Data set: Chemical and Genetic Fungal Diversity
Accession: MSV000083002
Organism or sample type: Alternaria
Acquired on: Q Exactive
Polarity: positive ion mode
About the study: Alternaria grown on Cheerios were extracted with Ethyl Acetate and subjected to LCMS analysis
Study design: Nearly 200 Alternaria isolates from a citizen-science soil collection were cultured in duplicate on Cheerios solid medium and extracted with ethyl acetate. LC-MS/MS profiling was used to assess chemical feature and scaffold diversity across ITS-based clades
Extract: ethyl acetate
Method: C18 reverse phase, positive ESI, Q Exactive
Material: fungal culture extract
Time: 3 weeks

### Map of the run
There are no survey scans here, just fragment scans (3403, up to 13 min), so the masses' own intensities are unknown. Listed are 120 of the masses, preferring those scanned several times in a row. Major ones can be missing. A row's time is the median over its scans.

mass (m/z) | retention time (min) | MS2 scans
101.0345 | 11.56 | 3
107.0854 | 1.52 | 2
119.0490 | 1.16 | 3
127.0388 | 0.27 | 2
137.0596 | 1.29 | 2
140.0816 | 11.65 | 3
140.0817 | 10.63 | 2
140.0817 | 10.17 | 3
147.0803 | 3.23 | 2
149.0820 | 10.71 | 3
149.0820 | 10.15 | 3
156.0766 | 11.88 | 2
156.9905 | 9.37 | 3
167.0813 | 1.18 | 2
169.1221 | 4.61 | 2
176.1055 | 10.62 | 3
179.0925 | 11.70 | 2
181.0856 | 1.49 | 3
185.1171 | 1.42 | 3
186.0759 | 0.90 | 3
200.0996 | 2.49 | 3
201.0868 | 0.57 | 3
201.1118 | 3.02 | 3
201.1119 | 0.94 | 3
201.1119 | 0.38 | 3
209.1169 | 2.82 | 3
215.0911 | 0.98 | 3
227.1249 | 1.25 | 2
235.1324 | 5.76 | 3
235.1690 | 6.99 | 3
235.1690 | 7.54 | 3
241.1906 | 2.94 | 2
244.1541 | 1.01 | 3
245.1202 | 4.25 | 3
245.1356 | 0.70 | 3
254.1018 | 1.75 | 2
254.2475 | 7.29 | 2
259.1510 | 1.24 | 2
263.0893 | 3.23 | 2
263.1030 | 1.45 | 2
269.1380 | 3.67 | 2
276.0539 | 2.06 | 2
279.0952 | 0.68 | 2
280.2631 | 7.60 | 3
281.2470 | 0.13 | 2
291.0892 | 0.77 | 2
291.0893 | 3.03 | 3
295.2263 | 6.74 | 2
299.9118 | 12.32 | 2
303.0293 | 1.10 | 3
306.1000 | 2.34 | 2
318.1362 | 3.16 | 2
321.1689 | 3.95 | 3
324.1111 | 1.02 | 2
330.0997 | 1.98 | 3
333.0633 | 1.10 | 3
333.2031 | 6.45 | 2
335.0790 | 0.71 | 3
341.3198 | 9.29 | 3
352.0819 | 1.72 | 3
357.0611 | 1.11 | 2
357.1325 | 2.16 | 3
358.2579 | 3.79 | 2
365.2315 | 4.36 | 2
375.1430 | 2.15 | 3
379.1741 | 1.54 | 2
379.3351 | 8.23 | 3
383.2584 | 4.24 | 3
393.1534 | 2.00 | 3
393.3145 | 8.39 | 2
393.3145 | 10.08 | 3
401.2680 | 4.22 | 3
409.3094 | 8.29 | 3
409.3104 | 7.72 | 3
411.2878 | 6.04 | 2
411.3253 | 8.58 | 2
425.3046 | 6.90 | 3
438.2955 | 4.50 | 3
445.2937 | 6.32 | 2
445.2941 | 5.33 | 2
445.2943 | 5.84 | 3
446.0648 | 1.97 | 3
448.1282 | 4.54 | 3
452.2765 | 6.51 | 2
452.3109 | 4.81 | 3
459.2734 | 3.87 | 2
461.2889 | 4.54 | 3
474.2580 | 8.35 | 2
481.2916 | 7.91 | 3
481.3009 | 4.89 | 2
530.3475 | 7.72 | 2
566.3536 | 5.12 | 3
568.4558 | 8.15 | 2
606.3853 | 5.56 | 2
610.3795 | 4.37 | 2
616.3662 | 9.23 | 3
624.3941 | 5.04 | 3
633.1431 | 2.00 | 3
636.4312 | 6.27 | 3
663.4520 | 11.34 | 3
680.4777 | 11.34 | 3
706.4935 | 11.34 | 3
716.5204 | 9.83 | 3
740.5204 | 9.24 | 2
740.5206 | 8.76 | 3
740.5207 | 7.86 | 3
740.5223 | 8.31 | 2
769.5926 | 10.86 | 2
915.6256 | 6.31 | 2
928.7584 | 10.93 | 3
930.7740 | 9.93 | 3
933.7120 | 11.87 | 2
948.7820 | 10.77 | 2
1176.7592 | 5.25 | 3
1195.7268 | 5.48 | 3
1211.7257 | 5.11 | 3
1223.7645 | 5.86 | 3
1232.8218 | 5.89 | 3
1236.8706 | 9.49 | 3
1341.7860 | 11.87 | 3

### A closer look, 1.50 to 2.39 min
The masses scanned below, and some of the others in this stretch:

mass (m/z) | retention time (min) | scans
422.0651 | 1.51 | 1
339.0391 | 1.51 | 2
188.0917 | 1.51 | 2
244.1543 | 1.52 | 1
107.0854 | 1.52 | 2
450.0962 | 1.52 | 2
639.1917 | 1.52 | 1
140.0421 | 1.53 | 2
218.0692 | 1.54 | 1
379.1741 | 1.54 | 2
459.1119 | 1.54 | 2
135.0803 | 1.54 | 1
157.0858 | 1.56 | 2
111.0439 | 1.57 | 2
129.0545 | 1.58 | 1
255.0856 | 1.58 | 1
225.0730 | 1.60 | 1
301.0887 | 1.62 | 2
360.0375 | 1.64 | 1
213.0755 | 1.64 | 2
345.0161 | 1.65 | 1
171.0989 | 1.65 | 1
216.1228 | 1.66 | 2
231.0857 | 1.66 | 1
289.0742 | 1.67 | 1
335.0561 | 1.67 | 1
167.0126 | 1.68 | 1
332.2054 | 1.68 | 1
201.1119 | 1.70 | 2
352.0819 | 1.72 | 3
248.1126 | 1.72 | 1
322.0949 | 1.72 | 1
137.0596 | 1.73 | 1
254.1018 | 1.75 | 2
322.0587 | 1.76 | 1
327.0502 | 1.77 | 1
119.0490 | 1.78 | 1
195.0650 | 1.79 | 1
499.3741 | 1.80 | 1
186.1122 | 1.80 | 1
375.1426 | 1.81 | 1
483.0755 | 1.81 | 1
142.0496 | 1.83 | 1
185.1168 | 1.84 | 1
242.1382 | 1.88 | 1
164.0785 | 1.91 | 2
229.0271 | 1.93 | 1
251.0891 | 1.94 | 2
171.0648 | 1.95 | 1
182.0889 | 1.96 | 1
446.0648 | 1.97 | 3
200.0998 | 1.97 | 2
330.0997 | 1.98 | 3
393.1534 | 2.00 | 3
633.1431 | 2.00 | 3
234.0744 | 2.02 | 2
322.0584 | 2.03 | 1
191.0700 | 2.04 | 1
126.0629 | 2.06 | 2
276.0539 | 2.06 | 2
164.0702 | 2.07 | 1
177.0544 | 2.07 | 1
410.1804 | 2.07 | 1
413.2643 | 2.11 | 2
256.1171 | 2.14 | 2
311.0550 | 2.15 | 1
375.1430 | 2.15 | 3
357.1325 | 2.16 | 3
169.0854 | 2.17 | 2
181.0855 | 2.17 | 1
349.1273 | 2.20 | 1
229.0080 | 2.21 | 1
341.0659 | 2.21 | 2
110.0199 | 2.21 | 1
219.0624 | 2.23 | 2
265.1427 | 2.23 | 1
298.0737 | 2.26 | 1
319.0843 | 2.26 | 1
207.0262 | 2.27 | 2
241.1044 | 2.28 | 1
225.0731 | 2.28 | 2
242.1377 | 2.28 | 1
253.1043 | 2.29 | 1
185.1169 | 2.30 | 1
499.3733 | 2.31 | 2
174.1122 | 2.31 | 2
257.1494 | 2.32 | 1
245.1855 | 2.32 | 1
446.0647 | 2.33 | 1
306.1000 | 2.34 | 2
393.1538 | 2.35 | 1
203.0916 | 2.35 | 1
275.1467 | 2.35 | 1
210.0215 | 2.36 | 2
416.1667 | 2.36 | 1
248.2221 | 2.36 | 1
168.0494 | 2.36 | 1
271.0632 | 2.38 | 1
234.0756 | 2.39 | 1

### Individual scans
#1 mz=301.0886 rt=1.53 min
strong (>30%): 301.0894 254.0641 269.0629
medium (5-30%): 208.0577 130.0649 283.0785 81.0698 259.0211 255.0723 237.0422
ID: Reads as metal adduct ion. (p = 0.53)

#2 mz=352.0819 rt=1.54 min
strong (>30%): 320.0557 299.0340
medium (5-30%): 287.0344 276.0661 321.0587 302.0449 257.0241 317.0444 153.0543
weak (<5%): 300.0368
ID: Tentatively CC(=O)Nc1ccc(C(O)C(CO)NC(=O)C(Cl)Cl)cc1 (C13H16Cl2N2O4, [M+NH4]+). A better scan would help confirm this. (p = 0.61).
Fragment ions: 153.0543: C8H9O3+ loss of C5H11Cl2N3O; 257.0241: C11H11Cl2N2O+; 276.0661: C11H16Cl2N3O+ loss of C2H4O3; 287.0344: C12H13Cl2N2O2+; 299.0340: C13H13Cl2N2O2+ loss of 2 H2O + NH3; 302.0449: C12H14Cl2N3O2+; 317.0444: C13H15Cl2N2O3+ loss of H2O + NH3; 320.0557: C12H16Cl2N3O3+ loss of CH4O
Structure candidates for C13H16Cl2N2O4 [M+NH4]+, most likely first: CC(=O)Nc1ccc(C(O)C(CO)NC(=O)C(Cl)Cl)cc1 (0.61); something else (0.39)

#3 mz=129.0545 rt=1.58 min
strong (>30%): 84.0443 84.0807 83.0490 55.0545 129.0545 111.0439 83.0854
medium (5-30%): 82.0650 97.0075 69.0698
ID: Losses from the precursor: H2O to 111.0439, CH2O2 to 83.0490, C2H2O3 to 55.0545. By mass alone: 111.0439 C6H7O2+, 84.0443 C4H6NO+, 83.0490 C5H7O+, 69.0698 C5H9+, 55.0545 C4H7+. Commonly read as 84.0443 (glutamate or glutamine fragment), though other structures fit.

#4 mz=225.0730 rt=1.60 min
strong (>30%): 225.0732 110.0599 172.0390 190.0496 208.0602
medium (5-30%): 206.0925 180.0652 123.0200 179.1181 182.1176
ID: The ion is C9H14NaO5+. Another ion of the same compound would help confirm this. Some main peaks are unassigned, so the spectrum may be mixed.

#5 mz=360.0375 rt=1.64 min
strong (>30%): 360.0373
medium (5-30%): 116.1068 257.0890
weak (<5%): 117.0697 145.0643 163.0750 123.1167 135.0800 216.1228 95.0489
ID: Formula candidates: C12H17ClNNaO6P+, score 0.12. By mass alone: 135.0800 C9H11O+, 123.1167 C9H15+, 117.0697 C9H9+, 116.1068 C6H14NO+, 95.0489 C6H7O+.

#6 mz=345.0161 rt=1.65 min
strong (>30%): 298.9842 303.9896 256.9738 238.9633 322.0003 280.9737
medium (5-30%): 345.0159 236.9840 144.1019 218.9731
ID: Reads as inorganic or metal-containing ion. (p = 0.80)

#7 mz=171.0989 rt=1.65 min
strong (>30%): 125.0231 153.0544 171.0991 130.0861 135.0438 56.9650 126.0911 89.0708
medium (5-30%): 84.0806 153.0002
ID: By mass alone: 130.0861 C6H12NO2+, 126.0911 C7H12NO+.

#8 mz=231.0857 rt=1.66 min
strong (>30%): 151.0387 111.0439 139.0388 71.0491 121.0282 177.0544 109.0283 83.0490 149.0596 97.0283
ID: Losses from the precursor: 3 H2O to 177.0544. By mass alone: 139.0388 C7H7O3+, 111.0439 C6H7O2+, 109.0283 C6H5O2+, 97.0283 C5H5O2+, 83.0490 C5H7O+, 71.0491 C4H7O+.

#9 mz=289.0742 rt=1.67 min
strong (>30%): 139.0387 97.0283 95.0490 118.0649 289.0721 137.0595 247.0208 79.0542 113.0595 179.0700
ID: Formula candidates: C15H14ClN2O2+, score 0.11. By mass alone: 139.0387 C7H7O3+, 137.0595 C8H9O2+, 118.0649 C8H8N+, 113.0595 C6H9O2+, 97.0283 C5H5O2+, 95.0490 C6H7O+, 79.0542 C6H7+.

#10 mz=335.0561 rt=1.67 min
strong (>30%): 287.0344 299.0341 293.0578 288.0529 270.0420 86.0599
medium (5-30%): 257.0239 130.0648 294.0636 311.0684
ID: Likely formula C13H16Cl2N2O4 ([M+H]+, ion C13H17Cl2N2O4+). (p = 0.86).
Fragment ions: 86.0599: C4H8NO+; 130.0648: C9H8N+; 257.0239: C11H11Cl2N2O+ loss of C2H6O3; 287.0344: C12H13Cl2N2O2+ loss of CH4O2; 293.0578: C12H17Cl2NO3+•; 299.0341: C13H13Cl2N2O2+ loss of 2 H2O
Structure candidates for C13H16Cl2N2O4 [M+H]+, most likely first: CC(=O)Nc1ccc(C(O)C(CO)NC(=O)C(Cl)Cl)cc1 (0.50); something else (0.50)

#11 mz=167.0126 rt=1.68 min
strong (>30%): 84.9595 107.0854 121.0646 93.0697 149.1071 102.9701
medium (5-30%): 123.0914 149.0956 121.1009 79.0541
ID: Reads as inorganic or metal-containing ion. A better scan would help confirm this. (p = 0.78)

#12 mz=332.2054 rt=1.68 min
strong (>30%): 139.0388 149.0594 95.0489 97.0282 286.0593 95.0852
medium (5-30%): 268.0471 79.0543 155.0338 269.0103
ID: Likely formula C16H26O6 ([M+NH4]+, ion C16H30NO6+). (p = 0.75).
Fragment ions: 79.0543: C6H7+; 95.0489: C6H7O+; 95.0852: C7H11+; 97.0282: C5H5O2+; 139.0388: C7H7O3+; 149.0594: C9H9O2+; 155.0338: C7H7O4+

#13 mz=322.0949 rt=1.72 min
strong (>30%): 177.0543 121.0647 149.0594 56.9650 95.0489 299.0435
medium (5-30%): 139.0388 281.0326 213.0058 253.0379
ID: Likely formula C12H16O7S ([M+NH4]+, ion C12H20NO7S+). (p = 0.88).
Fragment ions: 95.0489: C6H7O+; 121.0647: C8H9O+; 139.0388: C7H7O3+ loss of C5H13NO4S; 149.0594: C9H9O2+; 177.0543: C10H9O3+; 213.0058: C5H9O7S+ loss of C7H11N; 253.0379: C8H13O7S+ loss of C4H7N

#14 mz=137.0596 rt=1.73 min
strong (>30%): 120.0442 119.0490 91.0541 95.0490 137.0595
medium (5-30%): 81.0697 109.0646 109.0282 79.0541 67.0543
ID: Likely formula C8H8O2 ([M+H]+, ion C8H9O2+). (p = 0.87).
Fragment ions: 67.0543: C5H7+ loss of C3H2O2; 79.0541: C6H7+ loss of C2H2O2; 81.0697: C6H9+ loss of C2O2; 91.0541: C7H7+ loss of CH2O2; 95.0490: C6H7O+ loss of C2H2O; 109.0282: C6H5O2+ loss of C2H4; 109.0646: C7H9O+ loss of CO; 119.0490: C8H7O+ loss of H2O; 137.0595: precursor

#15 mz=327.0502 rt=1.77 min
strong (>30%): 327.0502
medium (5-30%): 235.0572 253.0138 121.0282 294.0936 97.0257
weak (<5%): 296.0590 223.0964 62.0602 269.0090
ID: Appears at about the same time as scan 13, and the two masses fit one molecule, C12H16O7S, as [M+NH4]+ there and [M+Na]+ here. The ion is then C12H16NaO7S+.
Fragment ions: 97.0257: C3H6NaO2+; 121.0282: C7H5O2+; 223.0964: C12H15O4+ loss of HNaO3S; 235.0572: C10H12NaO5+ loss of C2H4O2S; 253.0138: C9H10NaO5S+ loss of C3H6O2; 269.0090: C9H10NaO6S+ loss of C3H6O; 327.0502: precursor

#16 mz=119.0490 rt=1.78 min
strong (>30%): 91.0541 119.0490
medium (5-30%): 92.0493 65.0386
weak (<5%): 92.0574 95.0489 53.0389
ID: Comes out with scan 14, and together they fit one molecule, C8H8O2, as [M+H]+ there and [M+H-H2O]+ here. The ion is then C8H7O+.
Fragment ions: 65.0386: C5H5+ loss of C3H2O; 91.0541: C7H7+ loss of CO; 119.0490: precursor

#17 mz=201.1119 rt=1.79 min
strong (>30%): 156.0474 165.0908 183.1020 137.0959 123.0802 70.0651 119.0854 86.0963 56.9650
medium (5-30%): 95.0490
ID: Losses from the precursor: H2O to 183.1020, 2 H2O to 165.0908, CH2O2 + H2O to 137.0959. By mass alone: 137.0959 C9H13O+, 123.0802 C8H11O+, 95.0490 C6H7O+, 70.0651 C4H8N+. Commonly read as 70.0651 (proline immonium), though other structures fit.

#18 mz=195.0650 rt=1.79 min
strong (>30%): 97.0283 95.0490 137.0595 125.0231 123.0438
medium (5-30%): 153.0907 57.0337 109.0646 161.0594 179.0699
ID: Tentative composition C10H11O4+. A better scan would help confirm this. (p = 0.76).
Fragment ions: 57.0337: C3H5O+ loss of C7H6O3; 95.0490: C6H7O+ loss of C4H4O3; 97.0283: C5H5O2+ loss of C5H6O2; 109.0646: C7H9O+ loss of C3H2O3; 123.0438: C7H7O2+ loss of C3H4O2; 125.0231: C6H5O3+ loss of C4H6O; 137.0595: C8H9O2+ loss of C2H2O2

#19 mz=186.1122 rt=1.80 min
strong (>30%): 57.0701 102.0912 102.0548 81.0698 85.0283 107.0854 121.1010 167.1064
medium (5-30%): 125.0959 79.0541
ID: Likely formula C9H15NO3 ([M+H]+, ion C9H16NO3+). (p = 0.81).
Fragment ions: 57.0701: C4H9+ loss of C5H7NO3; 79.0541: C6H7+ loss of C3H9NO3; 81.0698: C6H9+ loss of C3H7NO3; 85.0283: C4H5O2+ loss of C5H11NO; 102.0548: C4H8NO2+ loss of C5H8O; 102.0912: C5H12NO+ loss of C4H4O2; 107.0854: C8H11+ loss of CH5NO3; 125.0959: C8H13O+ loss of CH3NO2
Structure candidates for C9H15NO3 [M+H]+, most likely first: CC(=O)CC(=O)NC(=O)CC(C)C (in silico) (0.07); 2-methyl-N-(3-oxobutanoyl)butanamide, CCC(C)C(=O)NC(=O)CC(C)=O (0.06); N-(3-oxobutanoyl)pentanamide, CCCCC(=O)NC(=O)CC(C)=O (0.04); something else (0.83)

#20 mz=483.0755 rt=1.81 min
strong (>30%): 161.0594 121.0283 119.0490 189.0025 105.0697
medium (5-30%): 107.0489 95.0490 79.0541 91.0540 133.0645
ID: Formula candidates: C20H19O14+, score 0.87; C14H20N4O13P+, score 0.10. Assuming C20H19O14+: peaks explained: 189.0025 C6H5O7+, 161.0594 C10H9O2+, 133.0645 C9H9O+, 121.0283 C7H5O2+, 119.0490 C8H7O+, 107.0489 C7H7O+, 105.0697 C8H9+, 95.0490 C6H7O+, 91.0540 C7H7+, 79.0541 C6H7+.

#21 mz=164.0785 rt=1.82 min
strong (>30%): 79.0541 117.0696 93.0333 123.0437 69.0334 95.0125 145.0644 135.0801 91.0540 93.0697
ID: By mass alone: 69.0334 C4H5O+.

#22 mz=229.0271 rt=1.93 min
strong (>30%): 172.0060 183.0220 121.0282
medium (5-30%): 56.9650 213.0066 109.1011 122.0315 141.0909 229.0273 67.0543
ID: Likely formula C8H8N2O4S ([M+H]+, ion C8H9N2O4S+). (p = 0.81).
Fragment ions: 67.0543: C5H7+ loss of C3H2N2O4S; 121.0282: C7H5O2+ loss of CH4N2O2S; 172.0060: C6H6NO3S+ loss of C2H3NO; 183.0220: C7H7N2O2S+ loss of CH2O2; 229.0273: precursor

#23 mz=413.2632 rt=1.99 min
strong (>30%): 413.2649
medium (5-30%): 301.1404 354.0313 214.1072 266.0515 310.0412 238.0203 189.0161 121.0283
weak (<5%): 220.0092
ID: No annotation.

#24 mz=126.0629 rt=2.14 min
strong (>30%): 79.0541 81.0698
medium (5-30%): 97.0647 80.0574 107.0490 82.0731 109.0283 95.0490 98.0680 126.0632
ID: Likely formula C7H8O2 ([M+H]+, ion C7H9O2+). The selected precursor is its M+1 isotope peak. (p = 0.80)

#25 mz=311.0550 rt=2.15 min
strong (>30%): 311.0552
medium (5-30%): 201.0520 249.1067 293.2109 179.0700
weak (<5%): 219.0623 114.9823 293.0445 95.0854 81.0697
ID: Tentative composition C12H16NaO6S+. Another ion of the same compound would help confirm this. (p = 0.61).
Fragment ions: 81.0697: C6H9+; 95.0854: C7H11+; 114.9823: C2H4NaO2S+ loss of C10H12O4; 179.0700: C10H11O3+ loss of C2H5NaO3S; 201.0520: C10H10NaO3+ loss of C2H6O3S; 219.0623: C10H12NaO4+ loss of C2H4O2S; 293.0445: C12H14NaO5S+ loss of H2O; 311.0552: precursor

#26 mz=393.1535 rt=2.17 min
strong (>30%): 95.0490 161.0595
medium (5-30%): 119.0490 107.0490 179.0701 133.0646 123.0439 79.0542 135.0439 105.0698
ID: Tentative composition C20H25O8+. (p = 0.81).
Fragment ions: 79.0542: C6H7+; 95.0490: C6H7O+; 105.0698: C8H9+; 107.0490: C7H7O+; 119.0490: C8H7O+; 123.0439: C7H7O2+; 133.0646: C9H9O+; 135.0439: C8H7O2+; 161.0595: C10H9O2+; 179.0701: C10H11O3+
Structure candidates, most likely first: Vermiculine, CC(=O)CC1CCC(=O)C=CC(=O)OC(CC(C)=O)CCC(=O)C=CC(=O)O1 as [M+H]+ (0.19); Diplopyrone, CC(O)C1C=CC2OC(=O)C=CC2O1 as [2M+H]+ (0.10); Diplobifuranylone D, CC(O)C1C=CC(C2C=CC(=O)O2)O1 as [2M+H]+ (0.03); something else (0.68)

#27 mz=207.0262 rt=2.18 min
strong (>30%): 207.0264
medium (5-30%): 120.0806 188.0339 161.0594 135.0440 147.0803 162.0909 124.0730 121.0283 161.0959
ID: Not annotated.

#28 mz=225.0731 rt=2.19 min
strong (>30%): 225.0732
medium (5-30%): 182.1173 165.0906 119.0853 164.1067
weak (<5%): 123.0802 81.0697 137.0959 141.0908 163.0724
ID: Likely formula C9H14O5 ([M+Na]+, ion C9H14NaO5+). A better scan would help confirm this. (p = 0.81).
Fragment ions: 81.0697: C6H9+ loss of C3H5NaO5; 123.0802: C8H11O+ loss of CH3NaO4; 141.0908: C8H13O2+ loss of CHNaO3; 163.0724: C8H12NaO2+ loss of CH2O3; 225.0732: precursor

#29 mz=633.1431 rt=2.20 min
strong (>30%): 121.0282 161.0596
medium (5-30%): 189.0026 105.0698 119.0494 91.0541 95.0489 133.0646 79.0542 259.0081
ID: Formula candidates: C29H29O16+, score 0.83. The first would be C29H28O16 as [M+H]+. Assuming C29H29O16+: assigned product ions: 259.0081 C9H7O9+, 189.0026 C6H5O7+, 161.0596 C10H9O2+, 133.0646 C9H9O+, 121.0282 C7H5O2+, 119.0494 C8H7O+, 105.0698 C8H9+, 95.0489 C6H7O+, 91.0541 C7H7+, 79.0542 C6H7+.

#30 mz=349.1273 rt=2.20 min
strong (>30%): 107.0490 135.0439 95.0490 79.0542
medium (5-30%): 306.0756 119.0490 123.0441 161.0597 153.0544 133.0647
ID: Tentative composition C18H21O7+. (p = 0.63).
Fragment ions: 79.0542: C6H7+; 95.0490: C6H7O+; 107.0490: C7H7O+; 119.0490: C8H7O+; 123.0441: C7H7O2+; 133.0647: C9H9O+; 135.0439: C8H7O2+; 153.0544: C8H9O3+ loss of C10H12O4; 161.0597: C10H9O2+ loss of C8H12O5

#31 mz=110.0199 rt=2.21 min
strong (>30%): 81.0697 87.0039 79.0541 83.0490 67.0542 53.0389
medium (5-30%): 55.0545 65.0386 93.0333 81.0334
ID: By mass alone: 65.0386 C5H5+.

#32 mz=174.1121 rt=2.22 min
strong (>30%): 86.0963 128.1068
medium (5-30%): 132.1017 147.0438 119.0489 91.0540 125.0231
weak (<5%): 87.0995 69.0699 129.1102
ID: [M+H]+ of C8H15NO3; a weak lead is N-acetyl-l-leucine, CC(=O)NC(CC(C)C)C(=O)O or something close to it. (p = 0.62). Class: Carboxylic acids and derivatives.
Fragment ions: 86.0963: C5H12N+ loss of C3H4O3; 91.0540: C7H7+; 128.1068: C7H14NO+ loss of CH2O2; 132.1017: C6H14NO2+ loss of C2H2O

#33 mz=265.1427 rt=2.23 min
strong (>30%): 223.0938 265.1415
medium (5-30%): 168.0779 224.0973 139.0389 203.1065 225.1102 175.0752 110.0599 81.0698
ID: The ion is C15H21O4+. A better scan would help confirm this.

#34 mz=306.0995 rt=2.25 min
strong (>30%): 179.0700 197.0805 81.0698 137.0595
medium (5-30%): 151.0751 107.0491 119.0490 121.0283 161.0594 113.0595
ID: Likely formula C12H16O6S ([M+NH4]+, ion C12H20NO6S+). (p = 0.86).
Fragment ions: 81.0698: C6H9+; 107.0491: C7H7O+ loss of C5H13NO5S; 113.0595: C6H9O2+ loss of C6H11NO4S; 119.0490: C8H7O+; 121.0283: C7H5O2+; 137.0595: C8H9O2+ loss of C4H11NO4S; 151.0751: C9H11O2+ loss of C3H9NO4S; 161.0594: C10H9O2+; 179.0700: C10H11O3+; 197.0805: C10H13O4+ loss of C2H7NO2S

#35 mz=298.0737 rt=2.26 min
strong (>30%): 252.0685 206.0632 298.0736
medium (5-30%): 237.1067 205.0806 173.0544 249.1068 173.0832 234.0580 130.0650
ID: Likely formula C13H15NO5S ([M+H]+, ion C13H16NO5S+). (p = 0.87).
Fragment ions: 130.0650: C9H8N+ loss of C4H8O5S; 206.0632: C11H12NOS+ loss of C2H4O4; 234.0580: C12H12NO2S+ loss of CH2O2 + H2O; 252.0685: C12H14NO3S+ loss of CH2O2; 298.0736: precursor

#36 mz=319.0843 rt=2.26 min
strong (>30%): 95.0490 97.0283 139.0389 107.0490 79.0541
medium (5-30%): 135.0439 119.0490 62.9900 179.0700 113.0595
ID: Tentative composition C13H19O7S+. (p = 0.63).
Fragment ions: 62.9900: CH3OS+; 79.0541: C6H7+; 95.0490: C6H7O+; 97.0283: C5H5O2+; 107.0490: C7H7O+; 113.0595: C6H9O2+; 119.0490: C8H7O+; 135.0439: C8H7O2+ loss of C5H12O5S; 139.0389: C7H7O3+ loss of C6H12O4S; 179.0700: C10H11O3+ loss of C3H8O4S

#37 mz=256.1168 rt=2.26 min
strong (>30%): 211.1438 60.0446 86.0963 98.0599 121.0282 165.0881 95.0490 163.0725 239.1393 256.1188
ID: Tentative composition C12H18NO5+. (p = 0.59).
Fragment ions: 60.0446: C2H6NO+ loss of C10H12O4; 86.0963: C5H12N+ loss of C7H6O5; 95.0490: C6H7O+ loss of C6H11NO4; 98.0599: C5H8NO+ loss of C7H10O4; 121.0282: C7H5O2+ loss of C5H13NO3; 256.1188: precursor

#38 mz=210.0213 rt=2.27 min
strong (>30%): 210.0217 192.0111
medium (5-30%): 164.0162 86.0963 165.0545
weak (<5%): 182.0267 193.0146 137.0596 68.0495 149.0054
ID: Likely formula C9H7NO3S ([M+H]+, ion C9H8NO3S+). (p = 0.78).
Fragment ions: 149.0054: C8H5OS+ loss of CH3NO2; 164.0162: C8H6NOS+ loss of CH2O2; 182.0267: C8H8NO2S+ loss of CO; 192.0111: C9H6NO2S+ loss of H2O; 210.0217: precursor

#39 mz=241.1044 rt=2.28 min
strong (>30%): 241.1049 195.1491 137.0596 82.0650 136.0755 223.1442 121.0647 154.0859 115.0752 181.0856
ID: By mass alone: 136.0755 C8H10NO+, 115.0752 C6H11O2+, 82.0650 C5H8N+. Commonly read as 136.0755 (tyrosine immonium), though other structures fit.

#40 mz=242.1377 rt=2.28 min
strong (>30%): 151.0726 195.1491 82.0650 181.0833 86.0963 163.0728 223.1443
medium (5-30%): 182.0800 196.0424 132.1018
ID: Tentative composition C12H20NO4+. A better scan would help confirm this.

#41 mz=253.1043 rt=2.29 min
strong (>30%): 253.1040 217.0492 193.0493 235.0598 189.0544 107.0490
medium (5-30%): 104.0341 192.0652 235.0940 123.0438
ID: The ion is C11H18NaO5+. Another ion of the same compound would help confirm this. Some main peaks are unassigned, so the spectrum may be mixed.

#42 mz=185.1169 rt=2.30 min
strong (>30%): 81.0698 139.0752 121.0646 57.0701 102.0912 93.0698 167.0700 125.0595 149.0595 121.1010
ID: Losses from the precursor: C2H6O to 139.0752, CH2O2 + H2O to 121.1010. By mass alone: 139.0752 C8H11O2+, 125.0595 C7H9O2+, 121.1010 C9H13+, 93.0698 C7H9+, 81.0698 C6H9+, 57.0701 C4H9+.

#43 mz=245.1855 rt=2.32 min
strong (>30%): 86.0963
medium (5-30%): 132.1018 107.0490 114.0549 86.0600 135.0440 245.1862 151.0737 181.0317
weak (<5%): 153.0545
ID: Likely formula C12H24N2O3 ([M+H]+, ion C12H25N2O3+). (p = 0.86). Class: Carboxylic acids and derivatives.
Fragment ions: 86.0600: C4H8NO+ loss of C8H17NO2; 86.0963: C5H12N+ loss of C7H13NO3; 107.0490: C7H7O+; 114.0549: C5H8NO2+ loss of C7H17NO; 132.1018: C6H14NO2+ loss of C6H11NO; 245.1862: precursor

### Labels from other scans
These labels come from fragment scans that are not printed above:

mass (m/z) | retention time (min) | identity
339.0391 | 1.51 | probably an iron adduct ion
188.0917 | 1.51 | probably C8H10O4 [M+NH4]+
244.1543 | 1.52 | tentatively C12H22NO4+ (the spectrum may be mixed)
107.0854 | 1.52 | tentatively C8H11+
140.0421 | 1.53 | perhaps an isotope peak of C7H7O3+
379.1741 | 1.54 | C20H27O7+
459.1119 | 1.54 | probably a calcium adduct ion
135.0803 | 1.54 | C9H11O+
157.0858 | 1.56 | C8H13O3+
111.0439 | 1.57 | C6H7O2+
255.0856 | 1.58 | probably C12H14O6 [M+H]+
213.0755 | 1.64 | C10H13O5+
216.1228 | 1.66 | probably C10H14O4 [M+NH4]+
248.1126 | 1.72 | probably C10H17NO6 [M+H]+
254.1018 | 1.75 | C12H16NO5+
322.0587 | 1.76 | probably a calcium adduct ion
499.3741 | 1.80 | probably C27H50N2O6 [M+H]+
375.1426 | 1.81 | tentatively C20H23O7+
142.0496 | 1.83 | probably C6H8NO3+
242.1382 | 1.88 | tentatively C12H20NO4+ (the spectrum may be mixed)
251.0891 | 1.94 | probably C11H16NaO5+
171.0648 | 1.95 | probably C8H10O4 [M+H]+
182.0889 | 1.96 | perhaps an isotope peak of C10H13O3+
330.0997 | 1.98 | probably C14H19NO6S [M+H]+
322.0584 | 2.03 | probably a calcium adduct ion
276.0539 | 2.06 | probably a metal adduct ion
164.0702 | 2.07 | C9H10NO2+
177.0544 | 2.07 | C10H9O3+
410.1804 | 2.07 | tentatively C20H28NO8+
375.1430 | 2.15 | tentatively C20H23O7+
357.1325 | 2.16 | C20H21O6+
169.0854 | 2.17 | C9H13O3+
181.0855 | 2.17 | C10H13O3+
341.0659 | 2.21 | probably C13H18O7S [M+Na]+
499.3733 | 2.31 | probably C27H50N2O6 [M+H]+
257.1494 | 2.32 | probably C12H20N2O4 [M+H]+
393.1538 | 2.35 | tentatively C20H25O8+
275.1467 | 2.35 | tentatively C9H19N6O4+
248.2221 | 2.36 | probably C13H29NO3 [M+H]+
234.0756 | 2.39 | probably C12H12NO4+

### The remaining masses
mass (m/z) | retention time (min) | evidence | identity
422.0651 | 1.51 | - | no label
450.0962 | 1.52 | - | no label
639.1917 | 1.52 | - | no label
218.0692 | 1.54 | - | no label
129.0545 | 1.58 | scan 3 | no label
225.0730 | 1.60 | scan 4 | probably C9H14NaO5+ (the spectrum may be mixed)
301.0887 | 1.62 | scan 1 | probably a metal adduct ion
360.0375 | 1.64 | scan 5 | no label
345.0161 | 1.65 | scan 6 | probably an inorganic or metal-containing ion
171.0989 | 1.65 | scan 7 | no label
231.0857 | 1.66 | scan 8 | no label
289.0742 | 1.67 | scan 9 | no label
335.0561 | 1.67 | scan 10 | probably C13H16Cl2N2O4 [M+H]+
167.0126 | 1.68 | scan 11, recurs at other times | probably an inorganic or metal-containing ion (perhaps background, or a peak's tail)
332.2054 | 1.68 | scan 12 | probably C16H26O6 [M+NH4]+
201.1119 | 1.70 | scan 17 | no label
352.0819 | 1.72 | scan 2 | tentatively CC(=O)Nc1ccc(C(O)C(CO)NC(=O)C(Cl)Cl)cc1, C13H16Cl2N2O4 [M+NH4]+
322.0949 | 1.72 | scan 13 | probably C12H16O7S [M+NH4]+
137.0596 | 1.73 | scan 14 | probably C8H8O2 [M+H]+
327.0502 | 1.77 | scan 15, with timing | probably [M+Na]+ of the molecule that gives 322.0949 (C12H16O7S)
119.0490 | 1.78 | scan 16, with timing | probably [M+H-H2O]+ of the molecule that gives 137.0596 (C8H8O2)
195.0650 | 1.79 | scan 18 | tentatively C10H11O4+
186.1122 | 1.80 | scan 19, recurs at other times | probably C9H15NO3 [M+H]+ (perhaps background, or a peak's tail)
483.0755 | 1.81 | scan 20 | no label
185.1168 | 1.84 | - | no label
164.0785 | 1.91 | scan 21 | no label
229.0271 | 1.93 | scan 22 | probably C8H8N2O4S [M+H]+
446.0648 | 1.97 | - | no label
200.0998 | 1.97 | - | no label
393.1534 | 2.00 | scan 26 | tentatively C20H25O8+
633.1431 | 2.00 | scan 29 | no label
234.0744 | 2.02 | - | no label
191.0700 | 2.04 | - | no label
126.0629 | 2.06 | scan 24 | perhaps an isotope peak of C7H9O2+
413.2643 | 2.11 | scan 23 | no label
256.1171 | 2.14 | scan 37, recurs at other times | tentatively C12H18NO5+ (perhaps background, or a peak's tail)
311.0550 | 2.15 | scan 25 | tentatively C12H16NaO6S+
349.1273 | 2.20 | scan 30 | tentatively C18H21O7+
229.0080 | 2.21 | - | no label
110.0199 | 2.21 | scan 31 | no label
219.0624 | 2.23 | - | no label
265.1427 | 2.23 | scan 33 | probably C15H21O4+
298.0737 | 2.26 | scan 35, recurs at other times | probably C13H15NO5S [M+H]+ (perhaps background, or a peak's tail)
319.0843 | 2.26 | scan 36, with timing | probably [M+H]+ of the molecule that gives 341.0659 (C13H18O7S)
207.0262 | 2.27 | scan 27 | no label
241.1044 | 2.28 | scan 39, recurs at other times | no label (perhaps background, or a peak's tail)
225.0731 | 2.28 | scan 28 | probably C9H14O5 [M+Na]+
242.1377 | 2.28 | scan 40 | tentatively C12H20NO4+
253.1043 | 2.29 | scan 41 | probably C11H18NaO5+ (the spectrum may be mixed)
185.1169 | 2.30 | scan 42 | no label
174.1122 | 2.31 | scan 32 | tentatively N-acetyl-l-leucine or an isomer, C8H15NO3 [M+H]+
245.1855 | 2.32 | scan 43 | probably C12H24N2O3 [M+H]+
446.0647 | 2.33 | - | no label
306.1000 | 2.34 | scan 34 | probably C12H16O6S [M+NH4]+
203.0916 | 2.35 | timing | probably [M+H]+ of the molecule that gives 225.0731 (C9H14O5)
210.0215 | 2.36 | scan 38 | probably C9H7NO3S [M+H]+
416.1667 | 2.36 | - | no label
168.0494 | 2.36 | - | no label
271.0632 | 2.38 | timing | probably [M+H-H2O]+ of the molecule that gives 306.1000 (C12H16O6S)

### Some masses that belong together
- At 1.72 min, 2 masses probably come from one molecule, C12H16O7S: 322.0949 [M+NH4]+ and 327.0502 [M+Na]+.
- At 1.73 min, 2 masses probably come from one molecule, C8H8O2: 137.0596 [M+H]+ and 119.0490 [M+H-H2O]+.
- At 2.21 min, 2 masses probably come from one molecule, C13H18O7S: 341.0659 [M+Na]+ and 319.0843 [M+H]+.
- At 2.28 min, 2 masses probably come from one molecule, C9H14O5: 225.0731 [M+Na]+ and 203.0916 [M+H]+.
- At 2.34 min, 2 masses probably come from one molecule, C12H16O6S: 306.1000 [M+NH4]+ and 271.0632 [M+H-H2O]+.